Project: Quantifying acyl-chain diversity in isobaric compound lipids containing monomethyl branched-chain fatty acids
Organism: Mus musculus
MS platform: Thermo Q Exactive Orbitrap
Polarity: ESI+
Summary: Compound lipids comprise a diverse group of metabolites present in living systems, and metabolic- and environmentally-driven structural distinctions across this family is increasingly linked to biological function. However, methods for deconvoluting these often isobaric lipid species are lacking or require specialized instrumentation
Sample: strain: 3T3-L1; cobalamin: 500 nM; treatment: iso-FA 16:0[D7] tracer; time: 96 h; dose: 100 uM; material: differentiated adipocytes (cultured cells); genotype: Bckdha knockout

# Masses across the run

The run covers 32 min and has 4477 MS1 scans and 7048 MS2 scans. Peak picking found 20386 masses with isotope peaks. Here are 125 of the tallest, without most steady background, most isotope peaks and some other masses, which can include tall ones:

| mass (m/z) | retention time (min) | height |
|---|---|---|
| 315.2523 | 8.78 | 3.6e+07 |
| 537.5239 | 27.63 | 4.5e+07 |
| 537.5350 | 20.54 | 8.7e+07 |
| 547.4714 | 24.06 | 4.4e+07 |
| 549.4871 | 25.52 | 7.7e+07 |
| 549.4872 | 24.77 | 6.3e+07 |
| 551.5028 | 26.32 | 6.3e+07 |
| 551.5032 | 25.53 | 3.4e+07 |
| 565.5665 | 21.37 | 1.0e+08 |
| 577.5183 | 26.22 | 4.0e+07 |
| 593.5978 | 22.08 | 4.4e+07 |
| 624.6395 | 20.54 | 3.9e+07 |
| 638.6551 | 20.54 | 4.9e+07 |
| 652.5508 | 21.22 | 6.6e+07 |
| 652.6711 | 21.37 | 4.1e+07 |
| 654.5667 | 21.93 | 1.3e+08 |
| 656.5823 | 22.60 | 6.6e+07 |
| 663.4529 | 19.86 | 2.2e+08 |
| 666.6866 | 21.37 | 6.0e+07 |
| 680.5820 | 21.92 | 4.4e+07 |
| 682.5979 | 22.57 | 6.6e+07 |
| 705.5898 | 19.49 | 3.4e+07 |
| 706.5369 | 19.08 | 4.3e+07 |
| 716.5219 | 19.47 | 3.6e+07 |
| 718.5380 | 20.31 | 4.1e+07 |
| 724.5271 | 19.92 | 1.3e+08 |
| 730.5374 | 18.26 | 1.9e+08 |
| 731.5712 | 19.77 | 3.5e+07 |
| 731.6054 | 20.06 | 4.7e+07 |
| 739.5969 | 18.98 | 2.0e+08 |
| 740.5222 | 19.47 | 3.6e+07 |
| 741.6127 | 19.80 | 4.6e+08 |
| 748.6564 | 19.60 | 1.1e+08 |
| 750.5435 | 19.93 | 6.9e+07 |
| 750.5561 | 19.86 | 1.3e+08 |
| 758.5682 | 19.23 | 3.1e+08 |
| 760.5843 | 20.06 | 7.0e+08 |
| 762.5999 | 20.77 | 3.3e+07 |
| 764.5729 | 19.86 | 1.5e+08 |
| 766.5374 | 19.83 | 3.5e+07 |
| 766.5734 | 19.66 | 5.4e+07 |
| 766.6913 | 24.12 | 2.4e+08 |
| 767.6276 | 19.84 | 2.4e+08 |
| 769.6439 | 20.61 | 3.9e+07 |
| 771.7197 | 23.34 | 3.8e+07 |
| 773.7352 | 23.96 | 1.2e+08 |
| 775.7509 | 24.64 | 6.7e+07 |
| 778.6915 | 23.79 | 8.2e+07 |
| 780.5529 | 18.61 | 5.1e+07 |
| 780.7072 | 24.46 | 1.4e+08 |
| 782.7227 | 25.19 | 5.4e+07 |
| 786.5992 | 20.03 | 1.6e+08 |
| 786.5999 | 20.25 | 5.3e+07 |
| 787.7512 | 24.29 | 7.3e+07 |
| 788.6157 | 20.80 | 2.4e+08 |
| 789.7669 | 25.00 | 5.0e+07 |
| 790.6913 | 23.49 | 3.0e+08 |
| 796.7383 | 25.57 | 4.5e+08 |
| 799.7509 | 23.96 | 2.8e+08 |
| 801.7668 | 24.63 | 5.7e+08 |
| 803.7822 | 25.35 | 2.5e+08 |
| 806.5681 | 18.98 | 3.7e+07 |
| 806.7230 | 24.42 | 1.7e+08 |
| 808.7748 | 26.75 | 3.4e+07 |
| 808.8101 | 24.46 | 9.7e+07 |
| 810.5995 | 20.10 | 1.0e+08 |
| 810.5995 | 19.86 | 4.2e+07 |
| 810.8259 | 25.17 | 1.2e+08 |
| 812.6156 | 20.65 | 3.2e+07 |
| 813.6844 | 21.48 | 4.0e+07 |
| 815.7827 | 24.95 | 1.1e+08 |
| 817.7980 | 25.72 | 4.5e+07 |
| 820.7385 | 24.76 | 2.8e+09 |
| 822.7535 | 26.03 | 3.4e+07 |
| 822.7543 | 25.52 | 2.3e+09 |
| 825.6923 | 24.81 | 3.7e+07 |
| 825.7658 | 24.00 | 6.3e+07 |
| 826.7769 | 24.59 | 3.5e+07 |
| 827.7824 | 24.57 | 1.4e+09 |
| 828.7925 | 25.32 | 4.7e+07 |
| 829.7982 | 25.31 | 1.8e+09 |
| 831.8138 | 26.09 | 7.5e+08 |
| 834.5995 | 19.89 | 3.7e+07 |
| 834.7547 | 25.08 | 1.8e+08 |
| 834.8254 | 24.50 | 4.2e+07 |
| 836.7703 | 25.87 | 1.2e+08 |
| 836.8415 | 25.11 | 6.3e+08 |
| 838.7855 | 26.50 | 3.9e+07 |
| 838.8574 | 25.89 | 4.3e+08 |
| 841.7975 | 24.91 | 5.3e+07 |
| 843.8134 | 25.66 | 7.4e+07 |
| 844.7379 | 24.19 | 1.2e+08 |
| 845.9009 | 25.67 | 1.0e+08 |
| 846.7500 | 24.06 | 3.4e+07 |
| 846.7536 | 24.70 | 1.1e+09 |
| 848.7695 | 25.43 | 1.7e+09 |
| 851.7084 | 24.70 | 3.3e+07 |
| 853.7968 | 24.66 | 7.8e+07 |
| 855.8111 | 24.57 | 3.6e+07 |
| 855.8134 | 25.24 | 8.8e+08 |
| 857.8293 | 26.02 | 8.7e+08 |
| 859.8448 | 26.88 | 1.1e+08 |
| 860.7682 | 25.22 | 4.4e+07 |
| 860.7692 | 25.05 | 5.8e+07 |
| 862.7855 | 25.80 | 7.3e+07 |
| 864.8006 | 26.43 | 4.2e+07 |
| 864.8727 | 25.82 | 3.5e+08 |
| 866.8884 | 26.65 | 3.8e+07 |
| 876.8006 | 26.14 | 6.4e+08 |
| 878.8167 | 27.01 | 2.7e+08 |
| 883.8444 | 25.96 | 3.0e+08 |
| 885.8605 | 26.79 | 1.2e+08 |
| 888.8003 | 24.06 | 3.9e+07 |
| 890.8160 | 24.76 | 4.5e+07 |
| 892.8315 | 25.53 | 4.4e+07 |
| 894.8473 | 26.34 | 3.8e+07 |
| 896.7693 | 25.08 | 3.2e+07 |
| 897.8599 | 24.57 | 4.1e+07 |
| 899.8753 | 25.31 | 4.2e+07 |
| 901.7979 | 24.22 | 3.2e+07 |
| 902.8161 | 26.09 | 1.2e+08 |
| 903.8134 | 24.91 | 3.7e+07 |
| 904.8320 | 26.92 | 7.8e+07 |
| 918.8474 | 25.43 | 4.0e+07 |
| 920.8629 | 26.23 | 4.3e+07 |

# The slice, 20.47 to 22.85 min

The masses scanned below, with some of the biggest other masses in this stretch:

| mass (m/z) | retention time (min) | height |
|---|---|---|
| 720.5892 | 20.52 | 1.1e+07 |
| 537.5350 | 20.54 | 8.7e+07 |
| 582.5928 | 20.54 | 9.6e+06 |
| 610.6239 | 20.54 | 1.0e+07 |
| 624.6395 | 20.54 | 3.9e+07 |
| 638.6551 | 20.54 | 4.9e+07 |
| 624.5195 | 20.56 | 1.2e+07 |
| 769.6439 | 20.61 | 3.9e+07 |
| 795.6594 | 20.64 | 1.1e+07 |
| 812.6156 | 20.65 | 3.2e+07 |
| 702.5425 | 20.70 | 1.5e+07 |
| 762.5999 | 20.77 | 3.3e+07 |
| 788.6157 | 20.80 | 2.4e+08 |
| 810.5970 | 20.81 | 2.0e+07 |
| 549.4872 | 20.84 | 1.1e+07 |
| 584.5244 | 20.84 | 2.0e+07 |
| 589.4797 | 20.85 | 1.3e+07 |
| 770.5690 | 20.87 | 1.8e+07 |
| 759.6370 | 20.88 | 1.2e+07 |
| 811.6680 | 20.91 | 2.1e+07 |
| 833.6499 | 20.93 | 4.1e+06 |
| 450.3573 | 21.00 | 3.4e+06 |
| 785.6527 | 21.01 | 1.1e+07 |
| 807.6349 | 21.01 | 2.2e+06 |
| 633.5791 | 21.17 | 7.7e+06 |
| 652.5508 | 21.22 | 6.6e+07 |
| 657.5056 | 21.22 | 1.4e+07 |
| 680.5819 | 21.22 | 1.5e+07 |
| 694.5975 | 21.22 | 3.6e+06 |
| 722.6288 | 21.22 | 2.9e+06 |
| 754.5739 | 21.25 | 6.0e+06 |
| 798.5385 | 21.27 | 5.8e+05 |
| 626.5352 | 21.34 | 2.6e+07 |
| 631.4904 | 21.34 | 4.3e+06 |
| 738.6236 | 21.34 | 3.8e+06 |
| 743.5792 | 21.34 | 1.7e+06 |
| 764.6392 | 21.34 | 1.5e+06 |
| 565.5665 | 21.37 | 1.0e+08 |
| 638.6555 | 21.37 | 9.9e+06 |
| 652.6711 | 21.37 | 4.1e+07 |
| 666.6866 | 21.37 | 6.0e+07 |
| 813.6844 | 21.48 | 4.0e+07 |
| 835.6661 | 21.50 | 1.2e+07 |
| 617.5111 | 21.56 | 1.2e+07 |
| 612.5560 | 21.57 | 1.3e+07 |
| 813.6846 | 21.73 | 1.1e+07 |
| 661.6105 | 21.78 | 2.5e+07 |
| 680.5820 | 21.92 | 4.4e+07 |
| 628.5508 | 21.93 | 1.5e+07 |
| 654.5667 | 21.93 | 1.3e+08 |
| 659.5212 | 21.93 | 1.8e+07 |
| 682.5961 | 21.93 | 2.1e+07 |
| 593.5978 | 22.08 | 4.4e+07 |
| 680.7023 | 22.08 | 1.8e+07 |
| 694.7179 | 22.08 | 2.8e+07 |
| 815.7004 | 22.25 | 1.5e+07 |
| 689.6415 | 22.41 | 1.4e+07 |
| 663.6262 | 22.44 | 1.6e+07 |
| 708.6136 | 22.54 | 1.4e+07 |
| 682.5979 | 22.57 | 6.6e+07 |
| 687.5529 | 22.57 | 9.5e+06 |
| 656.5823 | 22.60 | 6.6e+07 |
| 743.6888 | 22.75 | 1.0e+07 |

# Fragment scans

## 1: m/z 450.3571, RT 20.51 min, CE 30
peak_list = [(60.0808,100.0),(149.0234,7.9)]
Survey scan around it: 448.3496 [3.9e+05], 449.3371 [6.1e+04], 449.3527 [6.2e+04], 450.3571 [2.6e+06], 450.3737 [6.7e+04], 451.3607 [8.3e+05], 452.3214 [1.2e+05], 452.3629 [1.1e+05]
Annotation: Composition C27H48NO4+; not identified further. This scan alone may not settle the call. Estimated probability 0.95.
Peak formulas, by exact mass: 149.0234 = C8H5O3+; 60.0808 = C3H10N+

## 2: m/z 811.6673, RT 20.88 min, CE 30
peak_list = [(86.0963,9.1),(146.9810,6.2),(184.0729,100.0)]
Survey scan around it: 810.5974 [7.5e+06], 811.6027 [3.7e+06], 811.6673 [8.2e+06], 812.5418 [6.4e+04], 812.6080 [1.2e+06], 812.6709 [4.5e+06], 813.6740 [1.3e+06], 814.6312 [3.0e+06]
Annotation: Probably SM 42:3;O2, C47H91N2O6P, as [M+H]+. Estimated probability 0.77.
Peak formulas, by exact mass: 184.0729 = C5H15NO4P+; 86.0963 = C5H12N+

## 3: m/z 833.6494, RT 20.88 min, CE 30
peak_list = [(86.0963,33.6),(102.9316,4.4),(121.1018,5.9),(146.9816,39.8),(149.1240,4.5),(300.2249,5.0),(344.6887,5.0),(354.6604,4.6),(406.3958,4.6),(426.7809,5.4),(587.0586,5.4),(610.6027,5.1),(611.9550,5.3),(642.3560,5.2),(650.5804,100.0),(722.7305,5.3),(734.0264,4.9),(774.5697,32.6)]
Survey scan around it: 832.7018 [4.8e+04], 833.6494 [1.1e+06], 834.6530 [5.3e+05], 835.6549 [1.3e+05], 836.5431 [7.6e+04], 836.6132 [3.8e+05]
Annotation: Elutes with scan 2, and the two masses fit one molecule, C47H91N2O6P, as [M+H]+ there and [M+Na]+ here. That would make the ion C47H91N2NaO6P+.

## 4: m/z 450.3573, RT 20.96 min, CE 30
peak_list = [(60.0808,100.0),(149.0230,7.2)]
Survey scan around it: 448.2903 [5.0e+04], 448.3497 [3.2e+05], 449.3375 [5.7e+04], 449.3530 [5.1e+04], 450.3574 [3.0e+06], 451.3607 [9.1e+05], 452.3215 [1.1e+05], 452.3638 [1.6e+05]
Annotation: Composition C27H48NO4+; not identified further. Estimated probability 0.97.
Peak formulas, by exact mass: 149.0230 = C8H5O3+; 60.0808 = C3H10N+

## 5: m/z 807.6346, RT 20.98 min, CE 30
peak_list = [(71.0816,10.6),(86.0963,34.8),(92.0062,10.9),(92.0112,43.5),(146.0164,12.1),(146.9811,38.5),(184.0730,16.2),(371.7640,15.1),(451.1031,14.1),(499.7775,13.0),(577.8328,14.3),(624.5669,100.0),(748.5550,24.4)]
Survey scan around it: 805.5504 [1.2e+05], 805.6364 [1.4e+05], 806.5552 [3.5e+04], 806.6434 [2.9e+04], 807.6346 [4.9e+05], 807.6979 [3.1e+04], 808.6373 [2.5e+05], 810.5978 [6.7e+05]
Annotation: Lipid SM 40:2;O2 (C45H89N2O6P, [M+Na]+); chains and positions are not fixed. Estimated probability 0.94.
Peak formulas, by exact mass: 624.5669 = C40H75NNaO2+ (C5H14NO4P lost); 146.9811 = C2H5NaO4P+; 92.0112 = C3H3NNaO+; 86.0963 = C5H12N+

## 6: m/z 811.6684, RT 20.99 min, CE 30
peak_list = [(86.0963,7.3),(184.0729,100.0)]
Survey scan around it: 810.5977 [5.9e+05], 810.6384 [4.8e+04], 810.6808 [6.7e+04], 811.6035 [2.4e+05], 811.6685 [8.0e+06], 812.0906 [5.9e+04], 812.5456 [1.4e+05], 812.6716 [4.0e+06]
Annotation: sphingomyelin; SM 42:3;O2; C47H91N2O6P; [M+H]+.
Peak formulas, by exact mass: 184.0729 = C5H15NO4P+; 86.0963 = C5H12N+

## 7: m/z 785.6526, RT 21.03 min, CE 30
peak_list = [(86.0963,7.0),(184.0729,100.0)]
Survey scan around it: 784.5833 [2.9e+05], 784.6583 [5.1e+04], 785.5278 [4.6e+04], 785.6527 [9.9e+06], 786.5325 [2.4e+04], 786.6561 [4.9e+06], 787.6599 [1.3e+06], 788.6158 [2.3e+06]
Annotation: Elutes with scan 5, and the two masses fit one molecule, C45H89N2O6P, as [M+Na]+ there and [M+H]+ here. Lipid SM 40:2;O2 (C45H89N2O6P, [M+H]+); chains and positions are not fixed. Estimated probability 0.97.
Peak formulas, by exact mass: 184.0729 = C5H15NO4P+; 86.0963 = C5H12N+

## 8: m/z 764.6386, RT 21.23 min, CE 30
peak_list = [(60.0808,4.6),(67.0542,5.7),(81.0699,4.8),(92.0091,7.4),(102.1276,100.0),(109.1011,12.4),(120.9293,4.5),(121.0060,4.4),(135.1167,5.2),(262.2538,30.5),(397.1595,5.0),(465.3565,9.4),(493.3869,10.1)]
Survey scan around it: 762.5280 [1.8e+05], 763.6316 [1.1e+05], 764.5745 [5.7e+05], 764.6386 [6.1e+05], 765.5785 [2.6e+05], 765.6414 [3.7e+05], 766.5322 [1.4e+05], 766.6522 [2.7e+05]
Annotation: Composition C46H86NO7+; not identified further. This scan alone may not settle the call. Estimated probability 0.92.
Peak formulas, by exact mass: 493.3869 = C30H53O5+; 465.3565 = C28H49O5+; 135.1167 = C10H15+; 109.1011 = C8H13+; 81.0699 = C6H9+; 67.0542 = C5H7+

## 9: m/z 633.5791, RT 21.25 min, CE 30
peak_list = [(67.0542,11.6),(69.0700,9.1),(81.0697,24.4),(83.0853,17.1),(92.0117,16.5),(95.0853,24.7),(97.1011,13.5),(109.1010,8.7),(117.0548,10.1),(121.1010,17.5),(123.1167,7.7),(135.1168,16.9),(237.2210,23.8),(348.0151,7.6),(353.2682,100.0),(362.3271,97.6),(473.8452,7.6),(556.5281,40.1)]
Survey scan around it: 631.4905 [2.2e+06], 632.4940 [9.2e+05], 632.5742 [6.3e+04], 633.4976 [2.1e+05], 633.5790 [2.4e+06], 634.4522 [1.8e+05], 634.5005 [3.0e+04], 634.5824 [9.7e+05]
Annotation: Fragments with one fitting formula: 135.1168 C10H15+, 123.1167 C9H15+, 121.1010 C9H13+, 117.0548 C5H9O3+, 109.1010 C8H13+, 97.1011 C7H13+, 95.0853 C7H11+, 83.0853 C6H11+, 81.0697 C6H9+, 69.0700 C5H9+, 67.0542 C5H7+.

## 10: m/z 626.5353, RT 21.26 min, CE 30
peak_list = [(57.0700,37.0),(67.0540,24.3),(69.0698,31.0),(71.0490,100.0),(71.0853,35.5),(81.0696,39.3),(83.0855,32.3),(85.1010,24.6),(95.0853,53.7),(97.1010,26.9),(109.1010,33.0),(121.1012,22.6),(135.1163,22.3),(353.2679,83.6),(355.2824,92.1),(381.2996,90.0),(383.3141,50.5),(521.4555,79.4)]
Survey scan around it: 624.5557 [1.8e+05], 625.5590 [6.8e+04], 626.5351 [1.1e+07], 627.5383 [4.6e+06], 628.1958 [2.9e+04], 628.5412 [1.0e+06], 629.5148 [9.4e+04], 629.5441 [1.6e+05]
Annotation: C37H72NO6+; most likely C37H68O6 as [M+NH4]+. No structure assigned. Estimated probability 0.80. Class: Glycerolipids.
Peak formulas, by exact mass: 521.4555 = C33H61O4+ (C4H11NO2 lost); 383.3141 = C23H43O4+; 381.2996 = C23H41O4+; 355.2824 = C21H39O4+; 353.2679 = C21H37O4+; 135.1163 = C10H15+; 121.1012 = C9H13+; 109.1010 = C8H13+; 97.1010 = C7H13+; 95.0853 = C7H11+; 85.1010 = C6H13+; 83.0855 = C6H11+; 81.0696 = C6H9+; 71.0853 = C5H11+; 71.0490 = C4H7O+; 69.0698 = C5H9+; 67.0540 = C5H7+; 57.0700 = C4H9+

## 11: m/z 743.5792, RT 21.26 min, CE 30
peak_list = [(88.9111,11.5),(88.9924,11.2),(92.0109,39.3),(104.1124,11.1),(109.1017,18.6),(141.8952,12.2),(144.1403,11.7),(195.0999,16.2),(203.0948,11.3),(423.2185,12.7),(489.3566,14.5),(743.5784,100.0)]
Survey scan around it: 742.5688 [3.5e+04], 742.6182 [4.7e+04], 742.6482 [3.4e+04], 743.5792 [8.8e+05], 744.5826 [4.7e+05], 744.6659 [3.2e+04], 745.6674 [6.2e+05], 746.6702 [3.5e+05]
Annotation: Composition C44H80NaO7+; not identified further. This scan alone may not settle the call.

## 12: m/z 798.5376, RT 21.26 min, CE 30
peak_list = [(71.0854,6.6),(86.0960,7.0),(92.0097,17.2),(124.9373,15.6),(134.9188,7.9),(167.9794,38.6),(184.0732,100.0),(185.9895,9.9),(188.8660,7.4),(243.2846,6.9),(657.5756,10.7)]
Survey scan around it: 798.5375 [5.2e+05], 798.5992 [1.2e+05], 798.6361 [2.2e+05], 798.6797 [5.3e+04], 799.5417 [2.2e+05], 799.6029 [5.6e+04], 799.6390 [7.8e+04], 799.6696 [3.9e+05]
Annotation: Fragments with one fitting formula: 86.0960 C5H12N+, 71.0854 C5H11+.

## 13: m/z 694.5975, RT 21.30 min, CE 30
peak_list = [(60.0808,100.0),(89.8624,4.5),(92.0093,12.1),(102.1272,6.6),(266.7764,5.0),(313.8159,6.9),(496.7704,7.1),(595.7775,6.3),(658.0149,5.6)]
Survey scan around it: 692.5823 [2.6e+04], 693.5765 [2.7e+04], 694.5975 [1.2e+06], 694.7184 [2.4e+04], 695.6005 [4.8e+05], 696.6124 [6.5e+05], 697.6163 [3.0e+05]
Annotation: Best ion formula, uncertain: C42H80NO6+. This scan alone may not settle the call. Estimated probability 0.71.

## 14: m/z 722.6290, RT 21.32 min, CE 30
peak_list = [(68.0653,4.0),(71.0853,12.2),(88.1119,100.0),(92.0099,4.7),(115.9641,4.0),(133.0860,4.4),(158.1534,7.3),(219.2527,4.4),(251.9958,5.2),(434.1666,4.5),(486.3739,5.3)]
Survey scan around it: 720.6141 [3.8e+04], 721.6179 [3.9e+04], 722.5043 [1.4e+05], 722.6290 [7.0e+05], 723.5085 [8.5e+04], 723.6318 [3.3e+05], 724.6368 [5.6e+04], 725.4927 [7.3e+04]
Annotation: Candidate ion formulas, none certain: C44H84NO6+, score 0.75. Assuming C44H84NO6+: peaks explained: 158.1534 C9H20NO+, 71.0853 C5H11+.

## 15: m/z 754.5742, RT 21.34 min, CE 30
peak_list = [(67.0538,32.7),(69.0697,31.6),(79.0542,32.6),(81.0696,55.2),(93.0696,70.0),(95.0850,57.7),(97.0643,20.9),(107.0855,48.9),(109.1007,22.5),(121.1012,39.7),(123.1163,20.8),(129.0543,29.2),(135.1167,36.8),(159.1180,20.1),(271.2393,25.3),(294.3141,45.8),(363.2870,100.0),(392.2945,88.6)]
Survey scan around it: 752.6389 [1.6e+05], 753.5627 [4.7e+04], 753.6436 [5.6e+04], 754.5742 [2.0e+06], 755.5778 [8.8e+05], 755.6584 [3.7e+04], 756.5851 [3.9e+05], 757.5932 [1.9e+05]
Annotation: Composition C43H81NO7P+; not identified further. Estimated probability 0.99.
Peak formulas, by exact mass: 392.2945 = C27H38NO+; 294.3141 = C20H40N+; 135.1167 = C10H15+; 129.0543 = C6H9O3+; 123.1163 = C9H15+; 121.1012 = C9H13+; 109.1007 = C8H13+; 107.0855 = C8H11+; 97.0643 = C6H9O+; 95.0850 = C7H11+; 93.0696 = C7H9+; 81.0696 = C6H9+; 79.0542 = C6H7+; 69.0697 = C5H9+; 67.0538 = C5H7+

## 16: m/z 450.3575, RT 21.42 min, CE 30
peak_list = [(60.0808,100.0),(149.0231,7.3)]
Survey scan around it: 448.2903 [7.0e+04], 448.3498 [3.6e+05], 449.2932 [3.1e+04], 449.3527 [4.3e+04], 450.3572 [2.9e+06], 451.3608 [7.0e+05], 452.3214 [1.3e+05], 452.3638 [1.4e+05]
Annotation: Composition C27H48NO4+; not identified further. This scan alone may not settle the call. Estimated probability 0.90.
Peak formulas, by exact mass: 149.0231 = C8H5O3+; 60.0808 = C3H10N+

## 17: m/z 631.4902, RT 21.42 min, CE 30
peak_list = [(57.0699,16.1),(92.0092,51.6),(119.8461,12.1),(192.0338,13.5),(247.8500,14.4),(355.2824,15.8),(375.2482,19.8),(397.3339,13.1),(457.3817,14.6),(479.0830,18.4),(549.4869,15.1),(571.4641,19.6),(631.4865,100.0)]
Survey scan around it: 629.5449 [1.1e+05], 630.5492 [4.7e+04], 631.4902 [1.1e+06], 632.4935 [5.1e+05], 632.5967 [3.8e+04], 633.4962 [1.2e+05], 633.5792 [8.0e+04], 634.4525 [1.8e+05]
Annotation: Elutes with scan 10, and together they fit one molecule, C37H68O6, as [M+NH4]+ there and [M+Na]+ here. That would make the ion C37H68NaO6+.
Peak formulas, by exact mass: 631.4865 = precursor; 549.4869 = C35H65O4+ (C2H3NaO2 lost); 375.2482 = C21H36NaO4+; 57.0699 = C4H9+

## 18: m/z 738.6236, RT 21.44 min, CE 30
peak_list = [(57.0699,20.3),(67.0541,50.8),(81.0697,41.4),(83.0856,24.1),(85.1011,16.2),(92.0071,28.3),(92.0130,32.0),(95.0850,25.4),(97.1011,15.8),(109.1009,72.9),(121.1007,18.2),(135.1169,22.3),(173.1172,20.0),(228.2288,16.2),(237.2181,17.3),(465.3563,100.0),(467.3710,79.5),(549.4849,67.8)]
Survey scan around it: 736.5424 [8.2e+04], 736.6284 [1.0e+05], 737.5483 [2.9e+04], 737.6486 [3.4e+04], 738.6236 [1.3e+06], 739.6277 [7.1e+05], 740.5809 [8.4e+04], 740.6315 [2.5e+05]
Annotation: Composition C44H84NO7+; not identified further. Estimated probability 0.98.
Peak formulas, by exact mass: 549.4849 = C35H65O4+ (C9H19NO3 lost); 467.3710 = C28H51O5+; 465.3563 = C28H49O5+; 173.1172 = C9H17O3+; 135.1169 = C10H15+; 121.1007 = C9H13+; 109.1009 = C8H13+; 97.1011 = C7H13+; 95.0850 = C7H11+; 85.1011 = C6H13+; 83.0856 = C6H11+; 81.0697 = C6H9+; 67.0541 = C5H7+; 57.0699 = C4H9+

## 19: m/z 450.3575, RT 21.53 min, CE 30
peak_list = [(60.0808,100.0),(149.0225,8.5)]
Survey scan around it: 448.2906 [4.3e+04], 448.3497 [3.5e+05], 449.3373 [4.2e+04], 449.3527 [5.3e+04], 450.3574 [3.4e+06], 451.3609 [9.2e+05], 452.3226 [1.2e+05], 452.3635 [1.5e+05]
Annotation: Composition C27H48NO4+; not identified further. Estimated probability 0.92.
Peak formulas, by exact mass: 149.0225 = C8H5O3+; 60.0808 = C3H10N+

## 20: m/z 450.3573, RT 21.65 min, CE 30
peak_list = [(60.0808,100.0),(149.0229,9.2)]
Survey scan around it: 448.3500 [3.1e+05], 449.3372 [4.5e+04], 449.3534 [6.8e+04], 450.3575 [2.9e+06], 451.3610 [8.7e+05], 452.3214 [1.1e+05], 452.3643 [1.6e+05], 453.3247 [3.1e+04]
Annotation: Composition C27H48NO4+; not identified further. Estimated probability 0.97.
Peak formulas, by exact mass: 149.0229 = C8H5O3+; 60.0808 = C3H10N+

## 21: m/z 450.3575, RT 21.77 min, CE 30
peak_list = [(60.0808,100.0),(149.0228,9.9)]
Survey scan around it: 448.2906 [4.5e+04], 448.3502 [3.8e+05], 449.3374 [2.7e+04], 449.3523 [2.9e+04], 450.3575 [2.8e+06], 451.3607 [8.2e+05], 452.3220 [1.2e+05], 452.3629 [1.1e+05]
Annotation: Composition C27H48NO4+; not identified further. This scan alone may not settle the call. Estimated probability 0.95.
Peak formulas, by exact mass: 149.0228 = C8H5O3+; 60.0808 = C3H10N+

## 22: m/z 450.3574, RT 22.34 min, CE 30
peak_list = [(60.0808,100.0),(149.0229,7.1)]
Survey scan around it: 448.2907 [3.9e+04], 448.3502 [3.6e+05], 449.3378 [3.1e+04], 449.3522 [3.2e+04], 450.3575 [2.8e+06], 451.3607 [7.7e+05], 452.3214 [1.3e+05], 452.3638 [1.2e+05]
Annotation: Composition C27H48NO4+; not identified further. This scan alone may not settle the call. Estimated probability 0.95.
Peak formulas, by exact mass: 149.0229 = C8H5O3+; 60.0808 = C3H10N+

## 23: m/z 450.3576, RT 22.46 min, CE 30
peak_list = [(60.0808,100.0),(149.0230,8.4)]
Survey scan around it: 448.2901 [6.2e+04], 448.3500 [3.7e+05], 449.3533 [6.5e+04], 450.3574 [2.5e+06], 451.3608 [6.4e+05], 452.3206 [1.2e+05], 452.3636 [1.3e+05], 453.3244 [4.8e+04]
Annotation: Composition C27H48NO4+; not identified further. Estimated probability 0.97.
Peak formulas, by exact mass: 149.0230 = C8H5O3+; 60.0808 = C3H10N+

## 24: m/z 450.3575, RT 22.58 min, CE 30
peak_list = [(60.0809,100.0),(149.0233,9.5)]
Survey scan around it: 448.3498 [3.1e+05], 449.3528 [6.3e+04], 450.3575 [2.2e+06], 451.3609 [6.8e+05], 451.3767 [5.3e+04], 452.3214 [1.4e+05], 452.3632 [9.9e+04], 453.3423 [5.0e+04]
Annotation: Composition C27H48NO4+; not identified further. This scan alone may not settle the call. Estimated probability 0.95.
Peak formulas, by exact mass: 149.0233 = C8H5O3+; 60.0809 = C3H10N+

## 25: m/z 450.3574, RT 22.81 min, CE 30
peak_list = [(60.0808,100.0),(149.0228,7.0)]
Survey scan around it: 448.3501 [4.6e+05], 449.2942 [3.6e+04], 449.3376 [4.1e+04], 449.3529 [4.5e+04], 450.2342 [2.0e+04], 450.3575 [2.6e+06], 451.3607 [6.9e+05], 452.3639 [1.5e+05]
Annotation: Composition C27H48NO4+; not identified further. Estimated probability 0.97.
Peak formulas, by exact mass: 149.0228 = C8H5O3+; 60.0808 = C3H10N+

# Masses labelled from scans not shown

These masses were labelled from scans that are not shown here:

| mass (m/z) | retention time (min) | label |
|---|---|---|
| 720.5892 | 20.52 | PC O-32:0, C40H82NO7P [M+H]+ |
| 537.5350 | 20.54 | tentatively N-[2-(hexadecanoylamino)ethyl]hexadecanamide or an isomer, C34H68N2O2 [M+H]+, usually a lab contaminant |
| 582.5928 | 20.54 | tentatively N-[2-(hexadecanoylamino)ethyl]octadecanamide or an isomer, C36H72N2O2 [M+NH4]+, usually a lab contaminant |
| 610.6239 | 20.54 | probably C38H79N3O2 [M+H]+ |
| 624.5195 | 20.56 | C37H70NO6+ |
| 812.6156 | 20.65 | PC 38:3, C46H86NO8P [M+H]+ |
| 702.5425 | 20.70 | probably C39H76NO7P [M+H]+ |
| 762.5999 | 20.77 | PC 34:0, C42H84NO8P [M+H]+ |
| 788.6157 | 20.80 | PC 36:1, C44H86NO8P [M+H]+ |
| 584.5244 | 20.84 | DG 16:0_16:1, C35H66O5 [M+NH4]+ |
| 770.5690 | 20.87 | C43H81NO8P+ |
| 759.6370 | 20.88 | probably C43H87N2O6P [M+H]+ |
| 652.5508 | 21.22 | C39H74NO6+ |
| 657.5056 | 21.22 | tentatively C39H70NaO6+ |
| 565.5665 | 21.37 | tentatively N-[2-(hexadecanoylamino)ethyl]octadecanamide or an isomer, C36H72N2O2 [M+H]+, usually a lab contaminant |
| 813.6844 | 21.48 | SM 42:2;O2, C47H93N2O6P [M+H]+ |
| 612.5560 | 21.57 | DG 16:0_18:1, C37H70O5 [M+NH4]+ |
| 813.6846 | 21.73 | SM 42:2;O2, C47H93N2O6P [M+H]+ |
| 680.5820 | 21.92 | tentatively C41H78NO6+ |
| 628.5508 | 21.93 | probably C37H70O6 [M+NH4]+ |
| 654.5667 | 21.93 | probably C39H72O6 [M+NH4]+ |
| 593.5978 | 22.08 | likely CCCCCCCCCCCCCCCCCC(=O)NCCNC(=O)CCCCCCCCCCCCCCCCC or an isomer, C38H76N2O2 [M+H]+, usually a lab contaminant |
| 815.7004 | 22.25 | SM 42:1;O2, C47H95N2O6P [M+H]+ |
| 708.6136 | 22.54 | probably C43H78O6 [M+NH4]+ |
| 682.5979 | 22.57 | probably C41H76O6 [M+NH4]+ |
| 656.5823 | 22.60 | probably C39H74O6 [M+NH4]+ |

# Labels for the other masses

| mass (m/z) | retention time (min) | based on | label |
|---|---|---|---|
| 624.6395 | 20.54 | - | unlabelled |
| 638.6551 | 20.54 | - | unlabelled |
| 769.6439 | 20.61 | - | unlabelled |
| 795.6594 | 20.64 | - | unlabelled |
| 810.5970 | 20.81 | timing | probably [M+Na]+ of the molecule that gives 788.6157 (PC 36:1) |
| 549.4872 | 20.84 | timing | probably [M+H-H2O]+ of the molecule that gives 584.5244 (DG 16:0_16:1) |
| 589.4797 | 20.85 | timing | probably [M+Na]+ of the molecule that gives 584.5244 (DG 16:0_16:1) |
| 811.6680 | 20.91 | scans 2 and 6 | likely SM 42:3;O2, C47H91N2O6P [M+H]+ |
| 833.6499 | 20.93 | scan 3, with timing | probably [M+Na]+ of the molecule that gives 811.6680 (likely SM 42:3;O2) |
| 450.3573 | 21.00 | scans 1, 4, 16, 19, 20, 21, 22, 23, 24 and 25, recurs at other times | probably C27H48NO4+ (perhaps background, or a peak's tail) |
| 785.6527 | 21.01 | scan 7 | SM 40:2;O2, C45H89N2O6P [M+H]+ |
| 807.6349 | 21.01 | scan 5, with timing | probably [M+Na]+ of the molecule that gives 785.6527 (SM 40:2;O2) |
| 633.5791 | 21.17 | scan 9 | unlabelled |
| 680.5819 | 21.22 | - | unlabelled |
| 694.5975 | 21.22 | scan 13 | tentatively C42H80NO6+ |
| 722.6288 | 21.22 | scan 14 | unlabelled |
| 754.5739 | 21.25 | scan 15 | C43H81NO7P+ |
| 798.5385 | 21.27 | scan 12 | unlabelled |
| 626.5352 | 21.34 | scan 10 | probably C37H68O6 [M+NH4]+ |
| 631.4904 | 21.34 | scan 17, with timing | probably [M+Na]+ of the molecule that gives 626.5352 (C37H68O6) |
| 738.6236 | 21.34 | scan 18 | C44H84NO7+ |
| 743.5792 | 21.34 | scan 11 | probably C44H80NaO7+ |
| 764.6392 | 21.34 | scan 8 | probably C46H86NO7+ |
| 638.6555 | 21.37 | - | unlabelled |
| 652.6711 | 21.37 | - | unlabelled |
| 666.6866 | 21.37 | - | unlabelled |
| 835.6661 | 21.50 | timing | probably [M+Na]+ of the molecule that gives 813.6844 (SM 42:2;O2) |
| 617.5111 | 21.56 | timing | probably [M+Na]+ of the molecule that gives 612.5560 (DG 16:0_18:1) |
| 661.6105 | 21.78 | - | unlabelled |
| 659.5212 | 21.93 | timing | probably [M+Na]+ of the molecule that gives 654.5667 (C39H72O6) |
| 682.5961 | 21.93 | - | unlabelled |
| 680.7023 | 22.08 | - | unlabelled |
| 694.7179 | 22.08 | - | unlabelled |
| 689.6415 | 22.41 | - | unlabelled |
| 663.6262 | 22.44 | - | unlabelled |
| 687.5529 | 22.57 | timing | probably [M+Na]+ of the molecule that gives 682.5979 (C41H76O6) |
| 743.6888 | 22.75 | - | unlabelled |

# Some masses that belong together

- At 20.80 min, 2 masses probably come from one molecule, PC 36:1 (C44H86NO8P): 788.6157 [M+H]+ and 810.5970 [M+Na]+.
- At 20.84 min, 3 masses probably come from one molecule, DG 16:0_16:1 (C35H66O5): 584.5244 [M+NH4]+, 589.4797 [M+Na]+ and 549.4872 [M+H-H2O]+.
- At 20.91 min, 2 masses probably come from one molecule, likely SM 42:3;O2 (C47H91N2O6P): 811.6680 [M+H]+ and 833.6499 [M+Na]+.
- At 21.01 min, 2 masses probably come from one molecule, SM 40:2;O2 (C45H89N2O6P): 785.6527 [M+H]+ and 807.6349 [M+Na]+.
- At 21.34 min, 2 masses probably come from one molecule, C37H68O6: 626.5352 [M+NH4]+ and 631.4904 [M+Na]+.
- At 21.48 min, 2 masses probably come from one molecule, SM 42:2;O2 (C47H93N2O6P): 813.6844 [M+H]+ and 835.6661 [M+Na]+.
- At 21.57 min, 2 masses probably come from one molecule, DG 16:0_18:1 (C37H70O5): 612.5560 [M+NH4]+ and 617.5111 [M+Na]+.
- At 21.93 min, 2 masses probably come from one molecule, C39H72O6: 654.5667 [M+NH4]+ and 659.5212 [M+Na]+.
- At 22.57 min, 2 masses probably come from one molecule, C41H76O6: 682.5979 [M+NH4]+ and 687.5529 [M+Na]+.